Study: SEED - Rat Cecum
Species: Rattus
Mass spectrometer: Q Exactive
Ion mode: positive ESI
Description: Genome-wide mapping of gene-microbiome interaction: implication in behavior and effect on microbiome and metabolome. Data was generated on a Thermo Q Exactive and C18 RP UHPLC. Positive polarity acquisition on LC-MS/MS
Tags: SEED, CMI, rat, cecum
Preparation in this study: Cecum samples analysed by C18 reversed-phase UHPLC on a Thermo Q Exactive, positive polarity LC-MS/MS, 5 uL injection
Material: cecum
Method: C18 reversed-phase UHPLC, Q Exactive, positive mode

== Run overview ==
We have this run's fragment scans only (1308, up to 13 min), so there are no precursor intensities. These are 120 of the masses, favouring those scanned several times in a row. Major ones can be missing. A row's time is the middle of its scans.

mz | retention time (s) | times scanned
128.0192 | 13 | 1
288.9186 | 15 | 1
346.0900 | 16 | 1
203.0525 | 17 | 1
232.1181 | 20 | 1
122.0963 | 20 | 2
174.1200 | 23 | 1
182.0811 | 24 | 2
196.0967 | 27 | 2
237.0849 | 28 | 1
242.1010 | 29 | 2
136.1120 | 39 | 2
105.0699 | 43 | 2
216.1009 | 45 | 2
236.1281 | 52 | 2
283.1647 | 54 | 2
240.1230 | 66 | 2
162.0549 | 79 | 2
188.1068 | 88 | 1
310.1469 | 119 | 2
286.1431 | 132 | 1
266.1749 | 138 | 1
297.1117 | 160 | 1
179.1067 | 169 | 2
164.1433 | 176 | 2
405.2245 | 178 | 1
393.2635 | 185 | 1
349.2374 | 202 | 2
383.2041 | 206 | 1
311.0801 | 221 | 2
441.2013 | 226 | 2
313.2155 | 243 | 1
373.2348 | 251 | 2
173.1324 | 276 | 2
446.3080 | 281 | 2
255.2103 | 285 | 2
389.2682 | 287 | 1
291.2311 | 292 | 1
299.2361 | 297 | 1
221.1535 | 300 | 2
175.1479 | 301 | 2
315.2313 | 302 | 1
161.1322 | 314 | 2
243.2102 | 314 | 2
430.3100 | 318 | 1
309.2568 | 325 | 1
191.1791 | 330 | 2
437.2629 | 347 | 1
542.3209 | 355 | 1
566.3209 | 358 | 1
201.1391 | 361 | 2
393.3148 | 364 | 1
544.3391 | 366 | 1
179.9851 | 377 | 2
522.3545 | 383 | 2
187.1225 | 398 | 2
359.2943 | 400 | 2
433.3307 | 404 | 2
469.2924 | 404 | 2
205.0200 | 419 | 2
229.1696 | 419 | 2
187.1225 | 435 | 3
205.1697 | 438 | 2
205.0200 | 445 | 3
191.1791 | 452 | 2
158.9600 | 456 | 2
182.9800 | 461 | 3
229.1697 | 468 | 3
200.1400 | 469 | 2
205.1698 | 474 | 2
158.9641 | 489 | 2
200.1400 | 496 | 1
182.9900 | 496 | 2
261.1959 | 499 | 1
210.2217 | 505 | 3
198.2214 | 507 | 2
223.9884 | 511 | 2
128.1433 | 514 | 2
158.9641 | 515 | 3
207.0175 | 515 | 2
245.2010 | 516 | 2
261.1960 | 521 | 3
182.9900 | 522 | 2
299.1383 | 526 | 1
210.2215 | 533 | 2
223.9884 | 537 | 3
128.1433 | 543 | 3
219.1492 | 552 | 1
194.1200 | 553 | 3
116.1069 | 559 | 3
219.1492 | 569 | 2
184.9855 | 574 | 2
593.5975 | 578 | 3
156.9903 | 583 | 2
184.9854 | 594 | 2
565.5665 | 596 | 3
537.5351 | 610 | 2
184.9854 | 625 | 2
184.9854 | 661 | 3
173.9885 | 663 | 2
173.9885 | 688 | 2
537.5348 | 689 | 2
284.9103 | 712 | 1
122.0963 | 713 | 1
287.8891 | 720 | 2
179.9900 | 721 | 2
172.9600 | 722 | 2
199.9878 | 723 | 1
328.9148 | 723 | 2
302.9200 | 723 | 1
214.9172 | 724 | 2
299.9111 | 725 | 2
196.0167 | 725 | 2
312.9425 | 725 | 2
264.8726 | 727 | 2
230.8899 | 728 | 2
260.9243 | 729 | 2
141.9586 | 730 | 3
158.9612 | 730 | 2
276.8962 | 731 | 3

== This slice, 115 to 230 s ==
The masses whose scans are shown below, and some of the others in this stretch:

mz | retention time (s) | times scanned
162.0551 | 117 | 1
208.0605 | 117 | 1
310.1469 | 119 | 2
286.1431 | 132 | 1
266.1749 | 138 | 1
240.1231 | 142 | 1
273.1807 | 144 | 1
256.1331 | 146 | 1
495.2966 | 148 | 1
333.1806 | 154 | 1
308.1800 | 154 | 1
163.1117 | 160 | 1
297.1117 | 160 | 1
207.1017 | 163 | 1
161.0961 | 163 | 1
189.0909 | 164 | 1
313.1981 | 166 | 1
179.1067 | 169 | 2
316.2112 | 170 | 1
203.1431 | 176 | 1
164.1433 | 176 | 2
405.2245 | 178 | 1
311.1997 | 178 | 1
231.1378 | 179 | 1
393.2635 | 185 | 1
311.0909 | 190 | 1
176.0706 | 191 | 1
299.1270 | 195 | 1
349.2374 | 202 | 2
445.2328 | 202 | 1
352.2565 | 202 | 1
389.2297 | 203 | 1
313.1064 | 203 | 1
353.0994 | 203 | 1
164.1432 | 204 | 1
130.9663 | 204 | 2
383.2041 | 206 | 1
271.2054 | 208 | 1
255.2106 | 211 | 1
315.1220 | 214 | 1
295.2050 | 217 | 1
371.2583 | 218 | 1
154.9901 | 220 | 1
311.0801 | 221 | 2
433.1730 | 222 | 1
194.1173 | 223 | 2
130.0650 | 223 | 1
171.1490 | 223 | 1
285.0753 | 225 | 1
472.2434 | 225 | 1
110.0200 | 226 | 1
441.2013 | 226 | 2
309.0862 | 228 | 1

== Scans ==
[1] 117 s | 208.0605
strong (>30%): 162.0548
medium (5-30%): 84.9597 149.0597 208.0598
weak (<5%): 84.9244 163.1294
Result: C10H10NO4+; most likely C10H9NO4 as [M+H]+. No structure assigned. Confidence 0.90.
Annotated peaks: 149.0597 = C9H9O2+ (CHNO2 lost) | 162.0548 = C9H8NO2+ (CH2O2 lost) | 208.0598 = C10H10NO4+ precursor

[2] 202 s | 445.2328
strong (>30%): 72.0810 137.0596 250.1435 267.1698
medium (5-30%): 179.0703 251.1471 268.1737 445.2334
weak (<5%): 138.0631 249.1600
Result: [M+H]+ of C24H32N2O6; best candidate, uncertain: JBIR-94, COc1cc(CCC(=O)NCCCCNC(=O)CCc2ccc(O)c(OC)c2)ccc1O. Confidence 0.70.
Annotated peaks: 72.0810 = C4H10N+ | 137.0596 = C8H9O2+ | 179.0703 = C10H11O3+ | 249.1600 = C14H21N2O2+ | 250.1435 = C14H20NO3+ | 267.1698 = C14H23N2O3+ | 445.2334 = C24H33N2O6+ precursor
Structure candidates for C24H32N2O6 [M+H]+, most likely first: JBIR-94, COc1cc(CCC(=O)NCCCCNC(=O)CCc2ccc(O)c(OC)c2)ccc1O 70% | something else 30%

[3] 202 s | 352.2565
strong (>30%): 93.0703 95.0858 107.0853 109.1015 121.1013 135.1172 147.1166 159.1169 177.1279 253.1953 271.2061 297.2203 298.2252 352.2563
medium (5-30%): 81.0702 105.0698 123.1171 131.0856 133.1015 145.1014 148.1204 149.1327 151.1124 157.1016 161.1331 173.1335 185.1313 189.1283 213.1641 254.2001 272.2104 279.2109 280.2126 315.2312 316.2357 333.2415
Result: Neutral losses: 2 H2O to 316.2357, 3 H2O to 298.2252. Small ions: 149.1327 C11H17+, 147.1166 C11H15+, 145.1014 C11H13+, 135.1172 C10H15+, 133.1015 C10H13+, 131.0856 C10H11+, 123.1171 C9H15+, 121.1013 C9H13+, 109.1015 C8H13+, 107.0853 C8H11+, 105.0698 C8H9+, 95.0858 C7H11+, 93.0703 C7H9+, 81.0702 C6H9+.

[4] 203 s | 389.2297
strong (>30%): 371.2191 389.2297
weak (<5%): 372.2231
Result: C21H34NaO5+; most likely C21H34O5 as [M+Na]+. No structure assigned. Confidence 0.84.
Annotated peaks: 371.2191 = C21H32NaO4+ (H2O lost) | 389.2297 = C21H34NaO5+ precursor
Structure candidates for C21H34O5 [M+Na]+, most likely first: Arbaprostil, CCCCCC(C)(O)C=CC1C(O)CC(=O)C1CC=CCCCC(=O)O 48% | 15(R)-15-methyl Prostaglandin D2, CCCCCC(C)(O)C=CC1C(=O)CC(O)C1CC=CCCCC(=O)O 9% | CCCCC(C)C(O)C=CC1C(O)CC(=O)C1CC=CCCCC(=O)O 6% | something else 37%

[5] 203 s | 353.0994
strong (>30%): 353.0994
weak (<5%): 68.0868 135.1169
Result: Tentative composition C18H18NaO6+. This scan alone may not settle the call. Confidence 0.73.
Annotated peaks: 135.1169 = C10H15+ | 353.0994 = C18H18NaO6+ precursor
Structure candidates for C18H18O6 [M+Na]+, most likely first: COc1cc(OC)c2c(c1)OC(c1ccc(O)c(OC)c1)CC2=O 5% | Veratril, COc1ccc(C(=O)C(=O)c2ccc(OC)c(OC)c2)cc1OC 5% | Peniphenone C, CC(=O)c1cc(C)c(O)c(CC2=C(C)C(=O)C(=O)C(C)=C2O)c1O 3% | COc1cc(O)c2c(c1)OC(c1ccc(OC)c(OC)c1)CC2=O 3% | something else 84%

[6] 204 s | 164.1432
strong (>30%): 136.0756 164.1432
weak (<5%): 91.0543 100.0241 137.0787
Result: The ion is C11H18N+.

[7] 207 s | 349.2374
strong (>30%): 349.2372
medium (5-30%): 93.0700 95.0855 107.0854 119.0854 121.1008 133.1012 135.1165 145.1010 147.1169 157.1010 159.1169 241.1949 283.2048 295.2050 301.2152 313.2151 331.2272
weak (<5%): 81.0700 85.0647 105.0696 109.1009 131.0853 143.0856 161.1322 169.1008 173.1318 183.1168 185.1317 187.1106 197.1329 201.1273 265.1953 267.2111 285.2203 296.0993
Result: [M+H]+ of C21H32O4; best candidate, uncertain: Alfadolone, CC12CC(=O)C3C(CCC4CC(O)CCC43C)C1CCC2C(=O)CO. Confidence 0.61. Likely class: Steroids and steroid derivatives.
Annotated peaks: 81.0700 = C6H9+ | 85.0647 = C5H9O+ | 93.0700 = C7H9+ | 95.0855 = C7H11+ | 105.0696 = C8H9+ | 107.0854 = C8H11+ | 109.1009 = C8H13+ | 119.0854 = C9H11+ | 121.1008 = C9H13+ | 131.0853 = C10H11+ | 133.1012 = C10H13+ | 135.1165 = C10H15+ | 143.0856 = C11H11+ | 145.1010 = C11H13+ | 147.1169 = C11H15+ | 157.1010 = C12H13+ | 159.1169 = C12H15+ | 161.1322 = C12H17+ | 169.1008 = C13H13+ | 173.1318 = C13H17+ | 183.1168 = C14H15+ | 185.1317 = C14H17+ | 187.1106 = C13H15O+ | 201.1273 = C14H17O+ | 241.1949 = C18H25+ | 265.1953 = C20H25+ | 267.2111 = C20H27+ | 283.2048 = C20H27O+ | 285.2203 = C20H29O+ (CH2O2 + H2O lost) | 295.2050 = C21H27O+ (3 H2O lost) | 301.2152 = C20H29O2+ (CH4O2 lost) | 313.2151 = C21H29O2+ (2 H2O lost) | 331.2272 = C21H31O3+ (H2O lost) | 349.2372 = C21H33O4+ precursor
Structure candidates for C21H32O4 [M+H]+, most likely first: Alfadolone, CC12CC(=O)C3C(CCC4CC(O)CCC43C)C1CCC2C(=O)CO 61% | CC(=O)C1(O)CCC2C3CCC4CC(O)CCC4(C)C3C(=O)CC21C 7% | CC12CCCCC1CCC1C2C2CC3(C(O)O2)C(C(=O)CO)CCC13 5% | CC12CCC(O)CC1CCC1C2C(=O)CC2(C)C1CCC(=O)C2(C)O 4% | something else 23%

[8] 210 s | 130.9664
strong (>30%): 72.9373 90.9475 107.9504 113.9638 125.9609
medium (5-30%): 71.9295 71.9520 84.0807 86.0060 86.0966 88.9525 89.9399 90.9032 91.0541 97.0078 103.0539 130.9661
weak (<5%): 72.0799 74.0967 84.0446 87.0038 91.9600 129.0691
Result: Reads as inorganic or metal-containing ion. Confidence 0.80.

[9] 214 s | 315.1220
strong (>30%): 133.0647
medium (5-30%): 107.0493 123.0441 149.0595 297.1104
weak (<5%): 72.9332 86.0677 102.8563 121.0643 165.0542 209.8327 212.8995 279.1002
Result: C18H19O5+; most likely C18H18O5 as [M+H]+. No structure assigned. Confidence 0.97.
Annotated peaks: 107.0493 = C7H7O+ | 123.0441 = C7H7O2+ | 133.0647 = C9H9O+ | 149.0595 = C9H9O2+ | 165.0542 = C9H9O3+
Structure candidates for C18H18O5 [M+H]+, most likely first: 5-Hydroxyenterolactone, O=C1OCC(Cc2cccc(O)c2)C1Cc1cc(O)cc(O)c1 26% | 4'-Hydroxyenterolactone, O=C1OCC(Cc2ccc(O)c(O)c2)C1Cc1cccc(O)c1 10% | 4-Hydroxyenterolactone, O=C1OCC(Cc2cccc(O)c2)C1Cc1ccc(O)c(O)c1 8% | 6'-Hydroxyenterolactone, O=C1OCC(Cc2cc(O)ccc2O)C1Cc1cccc(O)c1 4% | 6-Hydroxyenterolactone, O=C1OCC(Cc2cccc(O)c2)C1Cc1cc(O)ccc1O 4% | something else 48%

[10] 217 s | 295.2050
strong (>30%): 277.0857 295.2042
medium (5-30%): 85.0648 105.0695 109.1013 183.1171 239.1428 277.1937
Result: Tentative composition C21H27O+. Confidence 0.82.
Annotated peaks: 85.0648 = C5H9O+ | 105.0695 = C8H9+ | 109.1013 = C8H13+ | 183.1171 = C14H15+ | 239.1428 = C17H19O+ (C4H8 lost) | 277.1937 = C21H25+ (H2O lost) | 295.2042 = C21H27O+ precursor

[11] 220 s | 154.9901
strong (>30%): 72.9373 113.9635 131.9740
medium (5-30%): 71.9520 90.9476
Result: Reads as inorganic or metal-containing ion. Confidence 0.80.

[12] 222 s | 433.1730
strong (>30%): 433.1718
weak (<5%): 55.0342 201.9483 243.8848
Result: Tentative composition C23H26N2NaO5+. This scan alone may not settle the call.

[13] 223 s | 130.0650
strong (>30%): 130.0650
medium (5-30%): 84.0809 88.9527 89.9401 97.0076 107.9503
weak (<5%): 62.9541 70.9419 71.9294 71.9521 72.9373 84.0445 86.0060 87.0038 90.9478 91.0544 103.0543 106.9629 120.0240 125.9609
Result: The ion is C9H8N+. Another ion of the same compound would help confirm this.

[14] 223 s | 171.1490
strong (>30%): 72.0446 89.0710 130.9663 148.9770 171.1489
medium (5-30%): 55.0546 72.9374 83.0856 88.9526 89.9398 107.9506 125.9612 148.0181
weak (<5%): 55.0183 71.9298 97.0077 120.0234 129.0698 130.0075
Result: Tentative composition C9H19N2O+. Much of the strong signal is not assigned to this ion.

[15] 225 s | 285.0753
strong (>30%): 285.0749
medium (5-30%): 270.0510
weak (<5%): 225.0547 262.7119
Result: C16H13O5+; most likely C16H12O5 as [M+H]+. No structure assigned. Confidence 0.78.
Annotated peaks: 225.0547 = C14H9O3+ (C2H4O2 lost) | 270.0510 = C15H10O5+• | 285.0749 = C16H13O5+ precursor

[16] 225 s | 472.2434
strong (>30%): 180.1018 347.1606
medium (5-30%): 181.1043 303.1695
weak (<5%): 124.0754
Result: Candidate ion formulas, none certain: C25H34N3O6+ 0.47.

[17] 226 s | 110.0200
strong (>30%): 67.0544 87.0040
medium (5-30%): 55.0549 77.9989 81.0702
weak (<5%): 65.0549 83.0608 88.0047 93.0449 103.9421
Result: Reads as inorganic or metal-containing ion. This scan alone may not settle the call. Confidence 0.90.

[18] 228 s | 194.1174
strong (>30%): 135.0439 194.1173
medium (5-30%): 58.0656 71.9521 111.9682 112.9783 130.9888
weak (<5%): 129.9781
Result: C11H16NO2+; most likely C11H16NO2 as [M]+. No structure assigned. Confidence 0.81.
Annotated peaks: 58.0656 = C3H8N+ | 135.0439 = C8H7O2+ (C3H9N lost) | 194.1173 = C11H16NO2+ precursor
Structure candidates for C11H16NO2 [M]+, most likely first: (4-carboxyphenyl)methyl-trimethylazanium, C[N+](C)(C)Cc1ccc(C(=O)O)cc1 48% | (3-carboxyphenyl)methyl-trimethylazanium, C[N+](C)(C)Cc1cccc(C(=O)O)c1 3% | something else 49%

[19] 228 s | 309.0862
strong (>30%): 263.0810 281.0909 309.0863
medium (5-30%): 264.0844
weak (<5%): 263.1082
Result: [M+H]+ of C17H12N2O4, probably Flazin, O=C(O)c1cc2c([nH]c3ccccc32)c(-c2ccc(CO)o2)n1. Confidence 0.74.
Annotated peaks: 263.0810 = C16H11N2O2+ (CH2O2 lost) | 281.0909 = C16H13N2O3+ (CO lost) | 309.0863 = C17H13N2O4+ precursor
Structure candidates for C17H12N2O4 [M+H]+, most likely first: Flazin, O=C(O)c1cc2c([nH]c3ccccc32)c(-c2ccc(CO)o2)n1 74% | something else 26%

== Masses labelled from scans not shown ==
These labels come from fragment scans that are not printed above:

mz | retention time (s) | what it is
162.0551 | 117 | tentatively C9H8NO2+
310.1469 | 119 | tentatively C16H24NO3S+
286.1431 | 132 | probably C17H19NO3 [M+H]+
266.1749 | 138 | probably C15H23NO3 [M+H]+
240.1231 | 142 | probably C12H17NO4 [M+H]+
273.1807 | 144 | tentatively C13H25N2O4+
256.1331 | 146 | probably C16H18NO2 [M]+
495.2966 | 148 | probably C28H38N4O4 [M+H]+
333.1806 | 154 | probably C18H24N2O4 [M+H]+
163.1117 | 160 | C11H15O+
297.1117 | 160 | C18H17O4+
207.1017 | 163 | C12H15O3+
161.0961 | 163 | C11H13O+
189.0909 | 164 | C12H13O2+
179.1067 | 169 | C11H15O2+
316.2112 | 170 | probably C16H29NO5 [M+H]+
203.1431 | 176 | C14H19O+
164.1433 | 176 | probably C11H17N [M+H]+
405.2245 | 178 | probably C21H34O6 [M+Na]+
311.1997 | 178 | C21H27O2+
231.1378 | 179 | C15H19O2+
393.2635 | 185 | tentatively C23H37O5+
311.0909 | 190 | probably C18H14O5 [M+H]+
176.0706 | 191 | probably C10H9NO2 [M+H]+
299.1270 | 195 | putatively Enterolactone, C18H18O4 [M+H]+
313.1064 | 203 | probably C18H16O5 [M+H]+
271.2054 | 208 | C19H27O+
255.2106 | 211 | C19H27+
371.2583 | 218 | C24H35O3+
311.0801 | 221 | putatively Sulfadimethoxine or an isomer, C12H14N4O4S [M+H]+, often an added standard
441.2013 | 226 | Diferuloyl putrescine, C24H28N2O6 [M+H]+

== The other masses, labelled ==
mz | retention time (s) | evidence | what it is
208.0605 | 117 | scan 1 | probably C10H9NO4 [M+H]+
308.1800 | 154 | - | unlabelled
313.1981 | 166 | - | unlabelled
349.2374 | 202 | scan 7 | tentatively Alfadolone, C21H32O4 [M+H]+
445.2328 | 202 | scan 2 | tentatively JBIR-94, C24H32N2O6 [M+H]+
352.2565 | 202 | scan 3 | unlabelled
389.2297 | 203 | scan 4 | probably C21H34O5 [M+Na]+
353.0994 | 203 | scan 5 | tentatively C18H18NaO6+
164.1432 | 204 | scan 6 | probably C11H18N+
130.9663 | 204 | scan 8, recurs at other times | probably an inorganic or metal-containing ion (perhaps background, or a peak's tail)
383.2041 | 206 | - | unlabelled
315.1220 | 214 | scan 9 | probably C18H18O5 [M+H]+
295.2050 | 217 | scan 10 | tentatively C21H27O+
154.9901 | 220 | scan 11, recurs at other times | probably an inorganic or metal-containing ion (perhaps background, or a peak's tail)
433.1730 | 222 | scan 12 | tentatively C23H26N2NaO5+
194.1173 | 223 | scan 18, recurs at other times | probably C11H16NO2 [M]+ (perhaps background, or a peak's tail)
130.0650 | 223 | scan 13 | probably C9H8N+
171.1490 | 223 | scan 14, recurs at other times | tentatively C9H19N2O+ (the spectrum may be mixed) (perhaps background, or a peak's tail)
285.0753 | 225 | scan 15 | probably C16H12O5 [M+H]+
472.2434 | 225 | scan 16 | unlabelled
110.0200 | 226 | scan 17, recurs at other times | probably an inorganic or metal-containing ion (perhaps background, or a peak's tail)
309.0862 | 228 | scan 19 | likely Flazin, C17H12N2O4 [M+H]+